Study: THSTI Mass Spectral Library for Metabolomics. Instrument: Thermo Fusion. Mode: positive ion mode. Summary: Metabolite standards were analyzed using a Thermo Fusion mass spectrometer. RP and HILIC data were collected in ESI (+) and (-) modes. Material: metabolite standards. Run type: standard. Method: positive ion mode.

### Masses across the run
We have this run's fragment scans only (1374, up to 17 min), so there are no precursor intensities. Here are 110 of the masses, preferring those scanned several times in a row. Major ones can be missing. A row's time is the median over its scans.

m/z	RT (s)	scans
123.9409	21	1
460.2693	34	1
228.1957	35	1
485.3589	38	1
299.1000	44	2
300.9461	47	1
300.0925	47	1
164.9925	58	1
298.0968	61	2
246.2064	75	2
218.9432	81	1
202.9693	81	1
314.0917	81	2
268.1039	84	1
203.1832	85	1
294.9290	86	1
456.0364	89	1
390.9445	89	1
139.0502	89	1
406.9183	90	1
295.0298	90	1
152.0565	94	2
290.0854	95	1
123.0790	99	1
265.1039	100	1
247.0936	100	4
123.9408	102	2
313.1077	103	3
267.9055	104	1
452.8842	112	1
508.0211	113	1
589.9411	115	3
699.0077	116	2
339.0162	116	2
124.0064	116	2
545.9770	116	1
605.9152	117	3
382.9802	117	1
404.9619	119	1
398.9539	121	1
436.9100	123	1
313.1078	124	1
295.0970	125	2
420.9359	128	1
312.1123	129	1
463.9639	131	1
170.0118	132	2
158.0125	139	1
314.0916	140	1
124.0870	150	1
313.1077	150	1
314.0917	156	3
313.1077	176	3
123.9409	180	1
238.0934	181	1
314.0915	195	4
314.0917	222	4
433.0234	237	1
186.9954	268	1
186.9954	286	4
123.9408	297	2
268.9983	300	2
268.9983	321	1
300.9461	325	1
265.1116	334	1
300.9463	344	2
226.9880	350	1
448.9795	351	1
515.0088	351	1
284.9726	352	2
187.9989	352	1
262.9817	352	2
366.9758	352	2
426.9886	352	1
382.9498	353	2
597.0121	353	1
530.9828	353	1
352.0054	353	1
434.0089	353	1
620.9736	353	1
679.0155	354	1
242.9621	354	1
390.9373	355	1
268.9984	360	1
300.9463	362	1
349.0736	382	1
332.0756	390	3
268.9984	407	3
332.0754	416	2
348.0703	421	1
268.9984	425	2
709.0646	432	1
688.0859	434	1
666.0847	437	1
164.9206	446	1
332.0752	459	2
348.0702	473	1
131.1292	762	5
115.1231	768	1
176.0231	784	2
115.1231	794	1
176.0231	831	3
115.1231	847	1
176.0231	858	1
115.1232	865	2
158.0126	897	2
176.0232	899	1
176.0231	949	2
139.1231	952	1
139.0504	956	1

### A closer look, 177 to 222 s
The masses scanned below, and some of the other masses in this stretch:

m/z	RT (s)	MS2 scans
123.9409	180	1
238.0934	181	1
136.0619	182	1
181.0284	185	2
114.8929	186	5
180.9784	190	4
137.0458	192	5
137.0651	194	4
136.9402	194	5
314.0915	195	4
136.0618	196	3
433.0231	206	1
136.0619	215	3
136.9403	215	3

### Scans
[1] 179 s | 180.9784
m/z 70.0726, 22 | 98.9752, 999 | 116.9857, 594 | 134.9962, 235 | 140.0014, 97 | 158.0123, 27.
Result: Likely inorganic or metal-containing ion.

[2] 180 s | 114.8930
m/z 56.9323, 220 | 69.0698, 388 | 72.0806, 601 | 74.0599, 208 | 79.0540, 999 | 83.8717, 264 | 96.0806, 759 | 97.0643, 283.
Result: Formula: undetermined. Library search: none.

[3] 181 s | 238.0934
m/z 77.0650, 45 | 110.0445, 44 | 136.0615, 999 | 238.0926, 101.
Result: Likely formula C9H11N5O3 ([M+H]+, ion C9H12N5O3+). Class: Imidazopyrimidines.
Fragment ions:
238.0926 C9H12N5O3+ (precursor)
136.0615 C5H6N5+
Possible structures for C9H11N5O3 [M+H]+ (probability):
9-erythrofuranosyladenine, Nc1ncnc2c1ncn2C1OCC(O)C1O 0.15
2-(6-aminopurin-9-yl)-4-(hydroxymethyl)oxetan-3-ol, Nc1ncnc2c1ncn2C1OC(CO)C1O 0.04
other 0.81

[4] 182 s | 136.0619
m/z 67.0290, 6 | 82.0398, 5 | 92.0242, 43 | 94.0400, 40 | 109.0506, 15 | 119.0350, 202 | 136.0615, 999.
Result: Neutral formula C5H5N5 ([M+H]+); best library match Adenine, SMILES Nc1ncnc2[nH]cnc12.
Fragment ions:
136.0615 C5H6N5+ (precursor)
119.0350 C5H3N4+ (loss of NH3)
109.0506 C4H5N4+ (loss of HCN)
94.0400 C4H4N3+ (loss of CH2N2)
92.0242 C4H2N3+ (loss of CH4N2)
82.0398 C3H4N3+ (loss of C2H2N2)
67.0290 C3H3N2+ (loss of C2H3N3)

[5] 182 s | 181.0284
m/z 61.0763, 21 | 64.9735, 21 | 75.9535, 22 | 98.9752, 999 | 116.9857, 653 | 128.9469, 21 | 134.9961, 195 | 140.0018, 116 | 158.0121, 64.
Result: Probably not a sample metabolite as such: calcium adduct ion, CaC6H9N2O2+.

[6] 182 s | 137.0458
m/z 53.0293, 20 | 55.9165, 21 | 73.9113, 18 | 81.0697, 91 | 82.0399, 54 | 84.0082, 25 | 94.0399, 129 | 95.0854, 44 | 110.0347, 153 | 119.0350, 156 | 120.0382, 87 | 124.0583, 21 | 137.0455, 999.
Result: Tentatively Hypoxanthine, Oc1ncnc2nc[nH]c12 (C5H4N4O, [M+H]+). Class: Imidazopyrimidines.
Fragment ions:
137.0455 C5H5N4O+ (precursor)
119.0350 C5H3N4+ (loss of H2O)
110.0347 C4H4N3O+ (loss of HCN)
94.0399 C4H4N3+ (loss of HNCO)
82.0399 C3H4N3+ (loss of C2HNO)
Possible structures for C5H4N4O [M+H]+ (probability):
Hypoxanthine, Oc1ncnc2nc[nH]c12 0.66
Allopurinol, Oc1ncnc2n[nH]cc12 0.07
other 0.27

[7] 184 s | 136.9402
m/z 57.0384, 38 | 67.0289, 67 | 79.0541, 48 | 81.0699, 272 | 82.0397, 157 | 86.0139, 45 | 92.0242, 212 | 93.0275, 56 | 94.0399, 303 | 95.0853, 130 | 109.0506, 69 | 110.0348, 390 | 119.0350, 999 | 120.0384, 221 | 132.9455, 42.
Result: Formula: undetermined. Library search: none.

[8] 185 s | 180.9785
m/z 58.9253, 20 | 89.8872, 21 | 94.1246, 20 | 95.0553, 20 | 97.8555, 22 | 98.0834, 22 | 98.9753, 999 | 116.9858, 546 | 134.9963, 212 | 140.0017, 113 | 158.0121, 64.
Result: Likely inorganic or metal-containing ion.

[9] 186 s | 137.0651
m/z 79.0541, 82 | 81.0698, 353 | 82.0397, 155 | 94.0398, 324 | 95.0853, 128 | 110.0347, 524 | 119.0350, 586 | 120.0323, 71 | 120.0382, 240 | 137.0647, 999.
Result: Composition C5H6N5+; not identified further. What was isolated is the M+1 isotope of that ion.

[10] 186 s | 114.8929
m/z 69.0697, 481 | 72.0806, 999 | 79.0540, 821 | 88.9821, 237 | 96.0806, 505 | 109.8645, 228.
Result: Formula: undetermined. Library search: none.

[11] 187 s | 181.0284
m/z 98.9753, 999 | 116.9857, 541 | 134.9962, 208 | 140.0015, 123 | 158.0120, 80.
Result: Probably not a sample metabolite as such: calcium adduct ion, CaC6H9N2O2+.

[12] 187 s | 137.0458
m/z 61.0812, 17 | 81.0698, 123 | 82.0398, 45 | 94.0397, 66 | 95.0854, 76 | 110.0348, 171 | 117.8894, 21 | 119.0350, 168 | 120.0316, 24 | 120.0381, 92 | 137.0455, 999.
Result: Tentatively Hypoxanthine, Oc1ncnc2nc[nH]c12 (C5H4N4O, [M+H]+). Class: Imidazopyrimidines.
Fragment ions:
137.0455 C5H5N4O+ (precursor)
119.0350 C5H3N4+ (loss of H2O)
110.0348 C4H4N3O+ (loss of HCN)
94.0397 C4H4N3+ (loss of HNCO)
82.0398 C3H4N3+ (loss of C2HNO)
Possible structures for C5H4N4O [M+H]+ (probability):
Hypoxanthine, Oc1ncnc2nc[nH]c12 0.66
Allopurinol, Oc1ncnc2n[nH]cc12 0.07
other 0.27

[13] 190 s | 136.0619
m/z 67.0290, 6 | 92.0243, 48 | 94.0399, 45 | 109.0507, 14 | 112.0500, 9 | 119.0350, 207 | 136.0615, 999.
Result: C5H5N5, seen as [M+H]+. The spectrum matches Adenine, Nc1ncnc2[nH]cnc12 (MSI level 2). (Organoheterocyclic compounds > Imidazopyrimidines).
Fragment ions:
136.0615 C5H6N5+ (precursor)
119.0350 C5H3N4+ (loss of NH3)
109.0507 C4H5N4+ (loss of HCN)
94.0399 C4H4N3+ (loss of CH2N2)
92.0243 C4H2N3+ (loss of CH4N2)
67.0290 C3H3N2+ (loss of C2H3N3)

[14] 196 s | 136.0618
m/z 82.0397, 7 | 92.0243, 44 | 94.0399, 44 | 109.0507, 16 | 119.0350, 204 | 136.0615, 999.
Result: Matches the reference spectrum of Adenine. Formula C5H5N5, ion [M+H]+, structure c12ncnc(N)c1nc[nH]2. (Organoheterocyclic compounds / Imidazopyrimidines).
Fragment ions:
136.0615 C5H6N5+ (precursor)
119.0350 C5H3N4+ (loss of NH3)
109.0507 C4H5N4+ (loss of HCN)
94.0399 C4H4N3+ (loss of CH2N2)
92.0243 C4H2N3+ (loss of CH4N2)
82.0397 C3H4N3+ (loss of C2H2N2)

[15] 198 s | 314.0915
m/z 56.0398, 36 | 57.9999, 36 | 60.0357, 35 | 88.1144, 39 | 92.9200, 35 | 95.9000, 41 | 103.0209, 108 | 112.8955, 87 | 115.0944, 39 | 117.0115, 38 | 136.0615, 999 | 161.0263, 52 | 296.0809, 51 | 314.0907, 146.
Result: Likely formula C11H15N5O4S ([M+H]+, ion C11H16N5O4S+).
Fragment ions:
314.0907 C11H16N5O4S+ (precursor)
296.0809 C11H14N5O3S+ (loss of H2O)
161.0263 C6H9O3S+
136.0615 C5H6N5+
103.0209 C4H7OS+

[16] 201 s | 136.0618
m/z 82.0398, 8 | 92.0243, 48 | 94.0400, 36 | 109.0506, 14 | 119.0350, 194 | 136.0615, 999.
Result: Putatively Adenine (C5H5N5, [M+H]+): Nc1ncnc2[nH]cnc12.
Fragment ions:
136.0615 C5H6N5+ (precursor)
119.0350 C5H3N4+ (loss of NH3)
109.0506 C4H5N4+ (loss of HCN)
94.0400 C4H4N3+ (loss of CH2N2)
92.0243 C4H2N3+ (loss of CH4N2)
82.0398 C3H4N3+ (loss of C2H2N2)

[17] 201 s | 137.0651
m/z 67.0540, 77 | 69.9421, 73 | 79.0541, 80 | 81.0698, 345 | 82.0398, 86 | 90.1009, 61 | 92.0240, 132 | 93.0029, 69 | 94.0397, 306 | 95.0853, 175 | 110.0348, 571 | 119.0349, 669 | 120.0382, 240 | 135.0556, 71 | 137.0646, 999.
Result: Composition C5H6N5+; not identified further. What was isolated is the M+1 isotope of that ion.

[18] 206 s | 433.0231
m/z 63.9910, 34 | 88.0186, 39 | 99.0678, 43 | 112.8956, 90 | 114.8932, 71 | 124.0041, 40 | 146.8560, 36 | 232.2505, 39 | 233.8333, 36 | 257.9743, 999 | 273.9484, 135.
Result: Likely inorganic or metal-containing ion.

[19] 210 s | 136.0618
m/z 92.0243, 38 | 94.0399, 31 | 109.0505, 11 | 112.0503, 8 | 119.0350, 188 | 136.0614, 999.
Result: Composition C5H6N5+; not identified further. Class: Imidazopyrimidines.
Fragment ions:
136.0614 C5H6N5+ (precursor)
119.0350 C5H3N4+ (loss of NH3)
109.0505 C4H5N4+ (loss of HCN)
94.0399 C4H4N3+ (loss of CH2N2)
92.0243 C4H2N3+ (loss of CH4N2)

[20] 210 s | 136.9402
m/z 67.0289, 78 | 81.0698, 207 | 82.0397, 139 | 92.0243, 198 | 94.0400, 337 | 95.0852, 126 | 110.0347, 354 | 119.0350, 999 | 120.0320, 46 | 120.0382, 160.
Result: Formula: undetermined. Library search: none.

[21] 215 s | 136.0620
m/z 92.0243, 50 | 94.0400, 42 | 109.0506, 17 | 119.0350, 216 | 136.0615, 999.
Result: Composition C5H6N5+; not identified further. Class: Imidazopyrimidines.
Fragment ions:
136.0615 C5H6N5+ (precursor)
119.0350 C5H3N4+ (loss of NH3)
109.0506 C4H5N4+ (loss of HCN)
94.0400 C4H4N3+ (loss of CH2N2)
92.0243 C4H2N3+ (loss of CH4N2)

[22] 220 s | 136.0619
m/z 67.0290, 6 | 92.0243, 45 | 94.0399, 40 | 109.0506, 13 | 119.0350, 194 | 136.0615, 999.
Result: Putatively Adenine (C5H5N5, [M+H]+): Nc1ncnc2[nH]cnc12.
Fragment ions:
136.0615 C5H6N5+ (precursor)
119.0350 C5H3N4+ (loss of NH3)
109.0506 C4H5N4+ (loss of HCN)
94.0399 C4H4N3+ (loss of CH2N2)
92.0243 C4H2N3+ (loss of CH4N2)
67.0290 C3H3N2+ (loss of C2H3N3)

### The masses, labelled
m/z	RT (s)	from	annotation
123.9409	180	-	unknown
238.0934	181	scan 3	probably C9H11N5O3 [M+H]+
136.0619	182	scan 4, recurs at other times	putatively Adenine, C5H5N5 [M+H]+ (perhaps background, or a peak's tail)
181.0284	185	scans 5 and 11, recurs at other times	probably a calcium adduct ion (perhaps background, or a peak's tail)
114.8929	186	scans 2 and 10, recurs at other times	unknown (perhaps background, or a peak's tail)
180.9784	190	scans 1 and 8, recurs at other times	probably an inorganic or metal-containing ion (perhaps background, or a peak's tail)
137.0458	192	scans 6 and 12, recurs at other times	tentatively Hypoxanthine, C5H4N4O [M+H]+ (perhaps background, or a peak's tail)
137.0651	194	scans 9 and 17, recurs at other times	perhaps an isotope peak of C5H6N5+ (perhaps background, or a peak's tail)
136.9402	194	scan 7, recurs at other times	unknown (perhaps background, or a peak's tail)
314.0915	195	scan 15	probably C11H15N5O4S [M+H]+
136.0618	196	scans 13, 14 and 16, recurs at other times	putatively Adenine, C5H5N5 [M+H]+ (perhaps background, or a peak's tail)
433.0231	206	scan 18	probably an inorganic or metal-containing ion
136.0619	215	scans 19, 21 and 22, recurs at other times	putatively Adenine, C5H5N5 [M+H]+ (perhaps background, or a peak's tail)
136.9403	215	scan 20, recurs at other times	unknown (perhaps background, or a peak's tail)